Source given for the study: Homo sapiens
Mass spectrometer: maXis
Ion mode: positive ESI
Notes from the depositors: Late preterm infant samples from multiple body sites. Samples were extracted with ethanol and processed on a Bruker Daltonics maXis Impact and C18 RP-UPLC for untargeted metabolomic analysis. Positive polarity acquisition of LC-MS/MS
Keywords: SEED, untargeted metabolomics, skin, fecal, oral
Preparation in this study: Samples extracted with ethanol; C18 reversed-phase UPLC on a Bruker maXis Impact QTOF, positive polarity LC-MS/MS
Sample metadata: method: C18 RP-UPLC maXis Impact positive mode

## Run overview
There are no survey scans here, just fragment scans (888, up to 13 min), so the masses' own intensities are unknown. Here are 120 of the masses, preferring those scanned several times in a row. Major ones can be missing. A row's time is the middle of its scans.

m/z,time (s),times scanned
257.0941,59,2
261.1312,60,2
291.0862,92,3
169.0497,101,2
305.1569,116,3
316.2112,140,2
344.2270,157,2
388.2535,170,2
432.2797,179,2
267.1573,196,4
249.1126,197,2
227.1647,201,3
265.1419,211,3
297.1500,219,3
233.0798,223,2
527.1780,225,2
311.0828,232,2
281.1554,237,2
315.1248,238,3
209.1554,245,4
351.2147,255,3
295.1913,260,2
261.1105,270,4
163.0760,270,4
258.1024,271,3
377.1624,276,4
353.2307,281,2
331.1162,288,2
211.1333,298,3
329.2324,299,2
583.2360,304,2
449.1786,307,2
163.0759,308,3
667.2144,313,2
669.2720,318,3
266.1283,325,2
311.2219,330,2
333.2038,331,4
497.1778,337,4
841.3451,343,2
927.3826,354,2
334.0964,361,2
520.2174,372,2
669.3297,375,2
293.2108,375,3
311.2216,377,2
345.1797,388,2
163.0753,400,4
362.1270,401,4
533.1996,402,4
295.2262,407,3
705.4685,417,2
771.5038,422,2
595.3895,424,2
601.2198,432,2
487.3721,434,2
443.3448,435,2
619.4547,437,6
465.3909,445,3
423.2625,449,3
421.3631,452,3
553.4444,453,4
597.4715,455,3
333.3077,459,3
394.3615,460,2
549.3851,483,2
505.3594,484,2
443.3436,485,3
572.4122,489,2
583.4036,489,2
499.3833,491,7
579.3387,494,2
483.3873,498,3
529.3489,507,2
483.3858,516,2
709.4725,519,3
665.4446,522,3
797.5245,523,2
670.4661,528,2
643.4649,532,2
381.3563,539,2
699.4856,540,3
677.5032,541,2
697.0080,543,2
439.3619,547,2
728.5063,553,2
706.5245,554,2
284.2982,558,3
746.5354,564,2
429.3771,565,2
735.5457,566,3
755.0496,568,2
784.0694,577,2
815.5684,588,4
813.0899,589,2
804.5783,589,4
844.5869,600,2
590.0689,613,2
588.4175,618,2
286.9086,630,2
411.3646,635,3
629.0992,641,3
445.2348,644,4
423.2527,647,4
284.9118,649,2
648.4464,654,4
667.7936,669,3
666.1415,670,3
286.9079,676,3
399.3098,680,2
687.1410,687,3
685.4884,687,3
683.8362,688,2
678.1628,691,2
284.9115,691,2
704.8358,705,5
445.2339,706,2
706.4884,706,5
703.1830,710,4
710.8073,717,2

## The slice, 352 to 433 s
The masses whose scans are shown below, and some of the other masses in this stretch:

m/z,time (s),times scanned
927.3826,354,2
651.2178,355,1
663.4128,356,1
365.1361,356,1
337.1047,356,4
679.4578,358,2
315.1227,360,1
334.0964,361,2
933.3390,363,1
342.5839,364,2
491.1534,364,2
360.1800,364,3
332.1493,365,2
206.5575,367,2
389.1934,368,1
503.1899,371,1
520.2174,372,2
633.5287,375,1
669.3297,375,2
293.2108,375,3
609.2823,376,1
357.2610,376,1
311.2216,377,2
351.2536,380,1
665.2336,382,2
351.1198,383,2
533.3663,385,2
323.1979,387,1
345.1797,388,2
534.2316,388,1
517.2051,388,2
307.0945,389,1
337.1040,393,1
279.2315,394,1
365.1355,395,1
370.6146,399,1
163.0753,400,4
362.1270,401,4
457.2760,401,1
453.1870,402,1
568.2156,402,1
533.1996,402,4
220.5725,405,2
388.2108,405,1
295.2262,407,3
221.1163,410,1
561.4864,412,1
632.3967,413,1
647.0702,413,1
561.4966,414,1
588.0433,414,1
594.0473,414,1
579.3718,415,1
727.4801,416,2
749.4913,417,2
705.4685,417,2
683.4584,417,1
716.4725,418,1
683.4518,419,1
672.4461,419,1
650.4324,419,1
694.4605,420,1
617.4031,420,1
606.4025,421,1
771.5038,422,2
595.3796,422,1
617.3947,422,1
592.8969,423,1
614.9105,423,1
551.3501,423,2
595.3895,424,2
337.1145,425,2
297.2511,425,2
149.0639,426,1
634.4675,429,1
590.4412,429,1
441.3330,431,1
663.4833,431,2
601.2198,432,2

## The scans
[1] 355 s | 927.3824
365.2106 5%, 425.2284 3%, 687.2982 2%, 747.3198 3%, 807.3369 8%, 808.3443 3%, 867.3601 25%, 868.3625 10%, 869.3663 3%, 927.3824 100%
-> Mass differences fit C2H4O2 to 867.3601, C6H12O6 to 747.3198.

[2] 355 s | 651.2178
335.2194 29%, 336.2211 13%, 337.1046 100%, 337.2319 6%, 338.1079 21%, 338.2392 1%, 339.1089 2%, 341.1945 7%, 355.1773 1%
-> Composition C36H36NaO10+; not identified further. (p = 0.98)

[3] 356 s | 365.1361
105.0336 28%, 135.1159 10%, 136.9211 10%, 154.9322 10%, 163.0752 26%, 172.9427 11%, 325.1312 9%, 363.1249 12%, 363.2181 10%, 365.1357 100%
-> [M+Na]+ of C20H22O5; best candidate, uncertain: Di(propylene glycol) dibenzoate, CC(COCC(C)OC(=O)c1ccccc1)OC(=O)c1ccccc1. (p = 0.52).
Annotated peaks:
105.0336: C7H5O+
163.0752: C10H11O2+
365.1357: C20H22NaO5+ precursor
Structure candidates for C20H22O5 [M+Na]+, most likely first:
Di(propylene glycol) dibenzoate, CC(COCC(C)OC(=O)c1ccccc1)OC(=O)c1ccccc1: 0.52
not listed: 0.48

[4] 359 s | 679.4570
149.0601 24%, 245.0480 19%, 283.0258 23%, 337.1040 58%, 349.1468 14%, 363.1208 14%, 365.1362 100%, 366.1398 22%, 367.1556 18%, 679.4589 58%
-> Formula candidates: C42H63O7+ 0.16.

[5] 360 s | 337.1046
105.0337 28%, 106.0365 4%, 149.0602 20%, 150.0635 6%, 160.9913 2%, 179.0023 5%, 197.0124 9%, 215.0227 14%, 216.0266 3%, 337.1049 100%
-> Likely Diethylene glycol dibenzoate, O=C(OCCOCCOC(=O)c1ccccc1)c1ccccc1 (C18H18O5, [M+Na]+). (p = 0.88). Likely class: Benzene and substituted derivatives.
Annotated peaks:
105.0337: C7H5O+ benzoyl
149.0602: C9H9O2+ (*CCOC(=O)c1ccccc1)
337.1049: C18H18NaO5+ precursor
Structure candidates for C18H18O5 [M+Na]+, most likely first:
Diethylene glycol dibenzoate, O=C(OCCOCCOC(=O)c1ccccc1)c1ccccc1: 0.88
not listed: 0.12

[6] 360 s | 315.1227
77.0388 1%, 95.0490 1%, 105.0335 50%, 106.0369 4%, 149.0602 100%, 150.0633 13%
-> [M+H]+ of C18H18O5; best candidate, uncertain: Diethylene glycol dibenzoate, O=C(OCCOCCOC(=O)c1ccccc1)c1ccccc1. (p = 0.56).
Annotated peaks:
105.0335: C7H5O+
149.0602: C9H9O2+ (loss of C9H10O3)
Structure candidates for C18H18O5 [M+H]+, most likely first:
Diethylene glycol dibenzoate, O=C(OCCOCCOC(=O)c1ccccc1)c1ccccc1: 0.56
not listed: 0.44

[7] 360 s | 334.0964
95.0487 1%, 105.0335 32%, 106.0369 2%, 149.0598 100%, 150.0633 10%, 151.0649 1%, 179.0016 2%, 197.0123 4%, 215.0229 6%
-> No confident match or formula.

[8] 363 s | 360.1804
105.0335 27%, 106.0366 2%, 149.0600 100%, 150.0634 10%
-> Best ion formula, uncertain: C20H26NO5+. (p = 0.53).
Annotated peaks:
105.0335: C7H5O+
149.0600: C9H9O2+

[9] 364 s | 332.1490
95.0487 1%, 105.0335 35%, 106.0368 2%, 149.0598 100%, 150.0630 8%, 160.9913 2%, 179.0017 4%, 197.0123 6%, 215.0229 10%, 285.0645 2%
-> Comes out with scan 6, and the two masses fit one molecule, C18H18O5, as [M+H]+ there and [M+NH4]+ here. Best structure, with high confidence: Diethylene glycol dibenzoate, O=C(OCCOCCOC(=O)c1ccccc1)c1ccccc1 (C18H18O5, [M+NH4]+). (p = 0.96). Likely class: Benzene and substituted derivatives.
Annotated peaks:
105.0335: C7H5O+ benzoyl
149.0598: C9H9O2+ (*CCOC(=O)c1ccccc1)
Structure candidates for C18H18O5 [M+NH4]+, most likely first:
Diethylene glycol dibenzoate, O=C(OCCOCCOC(=O)c1ccccc1)c1ccccc1: 0.96
not listed: 0.04

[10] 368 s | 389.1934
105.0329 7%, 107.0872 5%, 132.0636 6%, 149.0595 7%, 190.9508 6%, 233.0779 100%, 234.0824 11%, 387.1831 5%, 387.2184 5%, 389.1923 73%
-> Best ion formula, uncertain: C20H30NaO6+. (p = 0.77).
Annotated peaks:
107.0872: C8H11+
233.0779: C11H14NaO4+ (loss of C9H16O2)
389.1923: C20H30NaO6+ precursor

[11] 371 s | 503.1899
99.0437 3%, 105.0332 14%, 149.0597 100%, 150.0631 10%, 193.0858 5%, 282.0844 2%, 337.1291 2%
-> Composition C26H31O10+; not identified further. (p = 0.99). Likely class: Benzene and substituted derivatives.
Annotated peaks:
105.0332: C7H5O+
149.0597: C9H9O2+
193.0858: C11H13O3+

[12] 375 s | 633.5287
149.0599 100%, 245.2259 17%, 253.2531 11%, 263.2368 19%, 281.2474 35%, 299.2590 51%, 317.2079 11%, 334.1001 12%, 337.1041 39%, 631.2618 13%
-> Composition C36H73O8+; not identified further. (p = 0.99). Likely class: Fatty Acyls.
Annotated peaks:
149.0599: C9H9O2+
245.2259: C18H29+
253.2531: C17H33O+
263.2368: C18H31O+
281.2474: C18H33O2+
299.2590: C18H35O3+
317.2079: C20H29O3+

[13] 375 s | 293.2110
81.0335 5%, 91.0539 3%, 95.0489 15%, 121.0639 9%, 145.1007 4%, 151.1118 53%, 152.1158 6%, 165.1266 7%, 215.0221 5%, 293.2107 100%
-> Composition C18H29O3+; not identified further. (p = 1.00).
Annotated peaks:
81.0335: C5H5O+
91.0539: C7H7+
95.0489: C6H7O+ (loss of C12H22O2)
121.0639: C8H9O+ (loss of C10H20O2)
145.1007: C11H13+ (loss of C7H16O3)
151.1118: C10H15O+ (loss of C8H14O2)
165.1266: C11H17O+ (loss of C7H12O2)
293.2107: C18H29O3+ precursor

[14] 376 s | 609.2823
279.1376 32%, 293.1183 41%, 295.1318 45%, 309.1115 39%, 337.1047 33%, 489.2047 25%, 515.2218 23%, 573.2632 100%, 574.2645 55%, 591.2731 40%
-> Mass differences fit H2O to 591.2731, 2 H2O to 573.2632. Formula candidates: C31H46O10P+ 0.46; C33H41N2O9+ 0.18; C36H42NaO7+ 0.13.

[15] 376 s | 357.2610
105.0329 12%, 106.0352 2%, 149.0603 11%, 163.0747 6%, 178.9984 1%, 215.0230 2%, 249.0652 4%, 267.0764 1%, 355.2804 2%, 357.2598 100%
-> Formula candidates: C20H37O5+ 0.27.

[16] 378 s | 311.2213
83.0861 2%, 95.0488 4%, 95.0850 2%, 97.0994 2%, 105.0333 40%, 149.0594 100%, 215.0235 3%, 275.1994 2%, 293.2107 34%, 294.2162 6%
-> Likely formula C18H30O4 ([M+H]+, ion C18H31O4+). (p = 0.89).
Annotated peaks:
105.0333: C7H5O+
149.0594: C9H9O2+
293.2107: C18H29O3+ (loss of H2O)

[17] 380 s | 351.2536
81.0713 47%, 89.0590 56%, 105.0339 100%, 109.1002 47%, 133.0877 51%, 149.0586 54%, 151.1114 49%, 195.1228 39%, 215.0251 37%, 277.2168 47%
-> Best ion formula, uncertain: C21H35O4+. (p = 0.86).
Annotated peaks:
81.0713: C6H9+
105.0339: C7H5O+
109.1002: C8H13+
149.0586: C9H9O2+
151.1114: C10H15O+
277.2168: C18H29O2+ (loss of C3H6O2)
Structure candidates for C21H34O4 [M+H]+, most likely first:
Tetrahydrocorticosterone, CC12CC(O)C3C(CCC4CC(O)CCC43C)C1CCC2C(=O)CO: 0.07
Pregnanetriolone, CC(O)C1(O)CCC2C3CCC4CC(O)CCC4(C)C3C(=O)CC21C: 0.04
not listed: 0.89

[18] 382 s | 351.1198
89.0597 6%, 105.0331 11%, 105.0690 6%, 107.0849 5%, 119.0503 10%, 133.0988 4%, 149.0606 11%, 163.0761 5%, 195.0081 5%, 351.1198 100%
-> Best ion formula, uncertain: C21H19O5+. A better scan would help confirm this. (p = 0.83).
Annotated peaks:
105.0331: C7H5O+
105.0690: C8H9+
107.0849: C8H11+
119.0503: C8H7O+
149.0606: C9H9O2+
163.0761: C10H11O2+ (loss of C11H8O3)
351.1198: C21H19O5+ precursor

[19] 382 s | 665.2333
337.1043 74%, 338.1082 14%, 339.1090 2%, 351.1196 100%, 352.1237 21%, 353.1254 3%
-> Formula candidates: C28H41O18+ 0.11.

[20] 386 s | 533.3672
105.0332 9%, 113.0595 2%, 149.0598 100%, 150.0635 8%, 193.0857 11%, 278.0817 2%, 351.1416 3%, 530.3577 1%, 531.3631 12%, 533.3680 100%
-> Best ion formula, uncertain: C26H54NaO9+. Another ion of the same compound would help confirm this. (p = 0.59).
Annotated peaks:
105.0332: C7H5O+
149.0598: C9H9O2+

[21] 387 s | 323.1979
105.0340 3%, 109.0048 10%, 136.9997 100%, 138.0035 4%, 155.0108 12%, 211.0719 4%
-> Likely butyl 3-dibutoxyphosphorylpropanoate, CCCCOC(=O)CCP(=O)(OCCCC)OCCCC (C15H31O5P, [M+H]+). (p = 0.72). Likely class: Organic phosphonic acids and derivatives.
Annotated peaks:
109.0048: C2H6O3P+
136.9997: C3H6O4P+ (loss of C12H26O)
155.0108: C3H8O5P+ (loss of C12H24)
211.0719: C7H16O5P+ (loss of C8H16)
Structure candidates for C15H31O5P [M+H]+, most likely first:
butyl 3-dibutoxyphosphorylpropanoate, CCCCOC(=O)CCP(=O)(OCCCC)OCCCC: 0.72
not listed: 0.28

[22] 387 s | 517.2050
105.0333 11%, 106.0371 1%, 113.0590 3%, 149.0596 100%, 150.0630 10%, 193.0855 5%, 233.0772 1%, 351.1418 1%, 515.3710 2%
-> Best ion formula, uncertain: C27H33O10+. Another ion of the same compound would help confirm this. (p = 0.86).
Annotated peaks:
105.0333: C7H5O+
149.0596: C9H9O2+
193.0855: C11H13O3+

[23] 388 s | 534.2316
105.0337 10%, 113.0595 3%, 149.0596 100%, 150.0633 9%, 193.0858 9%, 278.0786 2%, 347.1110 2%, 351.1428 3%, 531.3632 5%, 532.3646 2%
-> Likely formula C27H32O10 ([M+NH4]+, ion C27H36NO10+). (p = 0.93). Likely class: Benzene and substituted derivatives.
Annotated peaks:
105.0337: C7H5O+
149.0596: C9H9O2+
193.0858: C11H13O3+
Structure candidates for C27H32O10 [M+NH4]+, most likely first:
O=C(CCCC(=O)OCCOCCOC(=O)c1ccccc1)OCCOCCOC(=O)c1ccccc1 (in silico): 0.17
CC(CC(=O)OCCOCCOC(=O)c1ccccc1)C(=O)OCCOCCOC(=O)c1ccccc1 (in silico): 0.03
not listed: 0.80

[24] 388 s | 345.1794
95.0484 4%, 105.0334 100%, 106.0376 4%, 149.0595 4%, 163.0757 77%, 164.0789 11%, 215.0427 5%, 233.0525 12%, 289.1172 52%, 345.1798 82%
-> Comes out with scan 21, and the two masses fit one molecule, C15H31O5P, as [M+H]+ there and [M+Na]+ here. The ion is then C15H31NaO5P+.
Annotated peaks:
105.0334: C7H5O+
163.0757: C10H11O2+
215.0427: C7H13NaO4P+ (loss of C8H18O)
289.1172: C11H23NaO5P+ (loss of C4H8)
345.1798: C15H31NaO5P+ precursor
Structure candidates for C15H31O5P [M+Na]+, most likely first:
butyl 3-dibutoxyphosphorylpropanoate, CCCCOC(=O)CCP(=O)(OCCCC)OCCCC: 0.33
butyl 2-dibutoxyphosphorylpropanoate, CCCCOC(=O)C(C)P(=O)(OCCCC)OCCCC: 0.05
not listed: 0.62

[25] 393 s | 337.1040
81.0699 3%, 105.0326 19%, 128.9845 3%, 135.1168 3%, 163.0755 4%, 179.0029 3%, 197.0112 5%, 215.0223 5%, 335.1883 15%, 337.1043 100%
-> Likely Diethylene glycol dibenzoate, O=C(OCCOCCOC(=O)c1ccccc1)c1ccccc1 (C18H18O5, [M+Na]+). A better scan would help confirm this. (p = 0.71).
Annotated peaks:
81.0699: C6H9+
135.1168: C10H15+
163.0755: C10H11O2+ (loss of C8H7NaO3)
337.1043: C18H18NaO5+ precursor
Structure candidates for C18H18O5 [M+Na]+, most likely first:
Diethylene glycol dibenzoate, O=C(OCCOCCOC(=O)c1ccccc1)c1ccccc1: 0.71
not listed: 0.29

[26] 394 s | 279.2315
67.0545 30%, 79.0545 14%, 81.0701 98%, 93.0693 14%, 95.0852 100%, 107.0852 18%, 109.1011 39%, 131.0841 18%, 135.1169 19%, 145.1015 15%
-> C18H30O2, seen as [M+H]+: FA 18:3. Compound class: fatty acid.
Annotated peaks:
67.0545: C5H7+
79.0545: C6H7+
81.0701: C6H9+ (loss of C12H22O2)
93.0693: C7H9+ (loss of C11H22O2)
95.0852: C7H11+ (loss of C11H20O2)
107.0852: C8H11+ (loss of C10H20O2)
109.1011: C8H13+ (loss of C10H18O2)
131.0841: C10H11+
135.1169: C10H15+ (loss of C8H16O2)
145.1015: C11H13+

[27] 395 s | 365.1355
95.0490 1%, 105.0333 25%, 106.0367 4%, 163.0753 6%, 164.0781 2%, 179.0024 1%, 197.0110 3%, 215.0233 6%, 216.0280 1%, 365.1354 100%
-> [M+Na]+ of C20H22O5; best candidate, uncertain: Di(propylene glycol) dibenzoate, CC(COCC(C)OC(=O)c1ccccc1)OC(=O)c1ccccc1. (p = 0.55). Likely class: Benzene and substituted derivatives.
Annotated peaks:
95.0490: C6H7O+
105.0333: C7H5O+
163.0753: C10H11O2+
365.1354: C20H22NaO5+ precursor
Structure candidates for C20H22O5 [M+Na]+, most likely first:
Di(propylene glycol) dibenzoate, CC(COCC(C)OC(=O)c1ccccc1)OC(=O)c1ccccc1: 0.55
2-(2-benzoyloxypropoxy)propyl benzoate, CC(COC(=O)c1ccccc1)OCC(C)OC(=O)c1ccccc1: 0.16
2-(1-benzoyloxypropan-2-yloxy)propyl benzoate, CC(COC(=O)c1ccccc1)OC(C)COC(=O)c1ccccc1: 0.07
not listed: 0.22

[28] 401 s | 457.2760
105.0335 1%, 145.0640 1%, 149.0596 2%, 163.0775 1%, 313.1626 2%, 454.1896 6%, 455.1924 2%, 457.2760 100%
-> Composition C22H42NaO8+; not identified further.

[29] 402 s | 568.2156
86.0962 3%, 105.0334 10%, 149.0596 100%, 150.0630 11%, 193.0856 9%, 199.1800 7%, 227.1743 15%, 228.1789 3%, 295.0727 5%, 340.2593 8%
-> Likely formula C30H30O10 ([M+NH4]+, ion C30H34NO10+). (p = 0.94).
Annotated peaks:
105.0334: C7H5O+
149.0596: C9H9O2+
193.0856: C11H13O3+
295.0727: C21H11O2+
Structure candidates for C30H30O10 [M+NH4]+, most likely first:
O=C(OCCOCCOC(=O)c1ccccc1C(=O)OCCOCCOC(=O)c1ccccc1)c1ccccc1 (in silico): 0.19
not listed: 0.81

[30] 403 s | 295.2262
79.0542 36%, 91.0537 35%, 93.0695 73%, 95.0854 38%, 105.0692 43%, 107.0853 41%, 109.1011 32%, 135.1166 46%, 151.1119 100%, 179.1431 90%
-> Likely formula C18H30O3 ([M+H]+, ion C18H31O3+). (p = 0.81).
Annotated peaks:
79.0542: C6H7+
91.0537: C7H7+
93.0695: C7H9+
95.0854: C7H11+
105.0692: C8H9+ (loss of C10H22O3)
107.0853: C8H11+ (loss of C10H20O3)
109.1011: C8H13+ (loss of C10H18O3)
135.1166: C10H15+ (loss of C8H16O3)
151.1119: C10H15O+ (loss of C8H16O2)
179.1431: C12H19O+ (loss of C6H12O2)

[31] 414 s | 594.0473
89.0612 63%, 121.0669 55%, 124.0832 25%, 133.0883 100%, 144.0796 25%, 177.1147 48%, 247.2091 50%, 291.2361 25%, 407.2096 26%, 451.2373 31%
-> Small ions: 89.0612 C4H9O2+. Commonly read as 89.0612 (polyethylene glycol unit), though other structures fit.

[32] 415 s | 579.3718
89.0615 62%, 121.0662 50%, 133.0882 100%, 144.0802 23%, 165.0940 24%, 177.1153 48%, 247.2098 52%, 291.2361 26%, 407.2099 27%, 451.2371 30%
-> Small ions: 89.0615 C4H9O2+. Commonly read as 89.0615 (polyethylene glycol unit), though other structures fit.

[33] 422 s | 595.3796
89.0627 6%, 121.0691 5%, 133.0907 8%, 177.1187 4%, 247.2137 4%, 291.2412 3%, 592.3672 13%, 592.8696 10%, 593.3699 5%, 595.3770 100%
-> Best ion formula, uncertain: C31H56NaO9+. A better scan would help confirm this.

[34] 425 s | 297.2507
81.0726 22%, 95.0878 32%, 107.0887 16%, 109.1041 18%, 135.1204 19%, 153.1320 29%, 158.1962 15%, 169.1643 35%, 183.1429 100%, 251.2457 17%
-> Mass differences fit CH2O2 to 251.2457.

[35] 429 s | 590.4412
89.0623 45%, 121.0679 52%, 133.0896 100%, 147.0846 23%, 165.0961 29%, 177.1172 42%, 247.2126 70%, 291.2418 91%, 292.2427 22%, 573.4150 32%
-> Mass differences fit NH3 to 573.4150.

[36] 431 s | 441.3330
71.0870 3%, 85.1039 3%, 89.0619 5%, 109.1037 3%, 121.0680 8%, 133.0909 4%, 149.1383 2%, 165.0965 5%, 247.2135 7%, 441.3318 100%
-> Best ion formula, uncertain: C24H45N2O5+. A better scan would help confirm this.

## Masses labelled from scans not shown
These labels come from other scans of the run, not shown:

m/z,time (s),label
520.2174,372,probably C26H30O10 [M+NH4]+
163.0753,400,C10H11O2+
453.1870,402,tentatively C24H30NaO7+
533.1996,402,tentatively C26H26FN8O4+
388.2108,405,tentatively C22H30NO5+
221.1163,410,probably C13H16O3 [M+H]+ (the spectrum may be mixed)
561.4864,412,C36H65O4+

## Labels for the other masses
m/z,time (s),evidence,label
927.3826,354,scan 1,unknown
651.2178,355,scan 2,C36H36NaO10+
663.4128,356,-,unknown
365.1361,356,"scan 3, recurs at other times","tentatively Di(propylene glycol) dibenzoate, C20H22O5 [M+Na]+, usually a lab contaminant (perhaps background, or a peak's tail)"
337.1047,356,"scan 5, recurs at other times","likely Diethylene glycol dibenzoate, C18H18O5 [M+Na]+, usually a lab contaminant (perhaps background, or a peak's tail)"
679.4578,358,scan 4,unknown
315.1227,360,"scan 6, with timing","probably [M+H]+ of the molecule that gives 332.1493 (Diethylene glycol dibenzoate), usually a lab contaminant"
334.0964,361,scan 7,unknown
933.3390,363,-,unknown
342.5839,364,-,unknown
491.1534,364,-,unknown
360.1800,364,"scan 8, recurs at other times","tentatively C20H26NO5+ (perhaps background, or a peak's tail)"
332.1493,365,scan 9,"Diethylene glycol dibenzoate, C18H18O5 [M+NH4]+, usually a lab contaminant"
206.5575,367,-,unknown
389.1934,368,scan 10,tentatively C20H30NaO6+
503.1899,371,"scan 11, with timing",probably [M+H]+ of the molecule that gives 520.2174 (C26H30O10)
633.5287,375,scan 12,C36H73O8+
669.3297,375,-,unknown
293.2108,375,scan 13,C18H29O3+
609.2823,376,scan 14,unknown
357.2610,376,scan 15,unknown
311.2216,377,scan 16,probably C18H30O4 [M+H]+
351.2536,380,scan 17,tentatively C21H35O4+
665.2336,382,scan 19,unknown
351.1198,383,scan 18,tentatively C21H19O5+
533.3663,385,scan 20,tentatively C26H54NaO9+
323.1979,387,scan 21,"likely butyl 3-dibutoxyphosphorylpropanoate, C15H31O5P [M+H]+, usually a lab contaminant"
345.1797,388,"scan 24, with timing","probably [M+Na]+ of the molecule that gives 323.1979 (likely butyl 3-dibutoxyphosphorylpropanoate), usually a lab contaminant"
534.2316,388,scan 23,probably C27H32O10 [M+NH4]+
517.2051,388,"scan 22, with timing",probably [M+H]+ of the molecule that gives 534.2316 (C27H32O10)
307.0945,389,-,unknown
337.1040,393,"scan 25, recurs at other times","likely Diethylene glycol dibenzoate, C18H18O5 [M+Na]+, usually a lab contaminant (perhaps background, or a peak's tail)"
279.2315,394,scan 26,"putatively FA 18:3, C18H30O2 [M+H]+"
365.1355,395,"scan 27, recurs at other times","tentatively Di(propylene glycol) dibenzoate, C20H22O5 [M+Na]+, usually a lab contaminant (perhaps background, or a peak's tail)"
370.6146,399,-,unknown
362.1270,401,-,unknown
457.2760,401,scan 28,probably C22H42NaO8+
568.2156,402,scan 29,probably C30H30O10 [M+NH4]+
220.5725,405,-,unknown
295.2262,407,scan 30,probably C18H30O3 [M+H]+
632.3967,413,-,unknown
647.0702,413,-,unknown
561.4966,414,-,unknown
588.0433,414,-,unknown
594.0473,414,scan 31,unknown
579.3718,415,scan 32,unknown
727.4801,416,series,"likely a PEG-type polymer or detergent, in a series 44.026 Da apart in neutral mass"
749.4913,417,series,"likely a PEG-type polymer or detergent, in a series 44.026 Da apart in neutral mass"
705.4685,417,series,"likely a PEG-type polymer or detergent, in a series 44.026 Da apart in neutral mass"
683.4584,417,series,"likely a PEG-type polymer or detergent, in a series 44.026 Da apart in neutral mass"
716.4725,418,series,"likely a PEG-type polymer or detergent, in a series 44.026 Da apart in neutral mass"
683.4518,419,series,"likely a PEG-type polymer or detergent, in a series 44.026 Da apart in neutral mass"
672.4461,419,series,"likely a PEG-type polymer or detergent, in a series 44.026 Da apart in neutral mass"
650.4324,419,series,"likely a PEG-type polymer or detergent, in a series 44.026 Da apart in neutral mass"
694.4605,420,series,"likely a PEG-type polymer or detergent, in a series 44.026 Da apart in neutral mass"
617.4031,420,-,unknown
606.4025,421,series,"likely a PEG-type polymer or detergent, in a series 44.026 Da apart in neutral mass"
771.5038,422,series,"likely a PEG-type polymer or detergent, in a series 44.026 Da apart in neutral mass"
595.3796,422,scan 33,tentatively C31H56NaO9+
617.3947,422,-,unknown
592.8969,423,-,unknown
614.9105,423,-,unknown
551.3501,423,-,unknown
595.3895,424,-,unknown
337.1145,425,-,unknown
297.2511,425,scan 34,unknown
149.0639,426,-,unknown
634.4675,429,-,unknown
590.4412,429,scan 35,unknown
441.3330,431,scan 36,tentatively C24H45N2O5+
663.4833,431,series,"likely a PEG-type polymer or detergent, in a series 44.026 Da apart in neutral mass"
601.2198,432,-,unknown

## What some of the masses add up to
- At 365 s, 2 masses probably come from one molecule, Diethylene glycol dibenzoate (C18H18O5), usually a lab contaminant: 332.1493 [M+NH4]+ and 315.1227 [M+H]+.
- At 372 s, 2 masses probably come from one molecule, C26H30O10: 520.2174 [M+NH4]+ and 503.1899 [M+H]+.
- At 387 s, 2 masses probably come from one molecule, likely butyl 3-dibutoxyphosphorylpropanoate (C15H31O5P), usually a lab contaminant: 323.1979 [M+H]+ and 345.1797 [M+Na]+.
- At 388 s, 2 masses probably come from one molecule, C27H32O10: 534.2316 [M+NH4]+ and 517.2051 [M+H]+.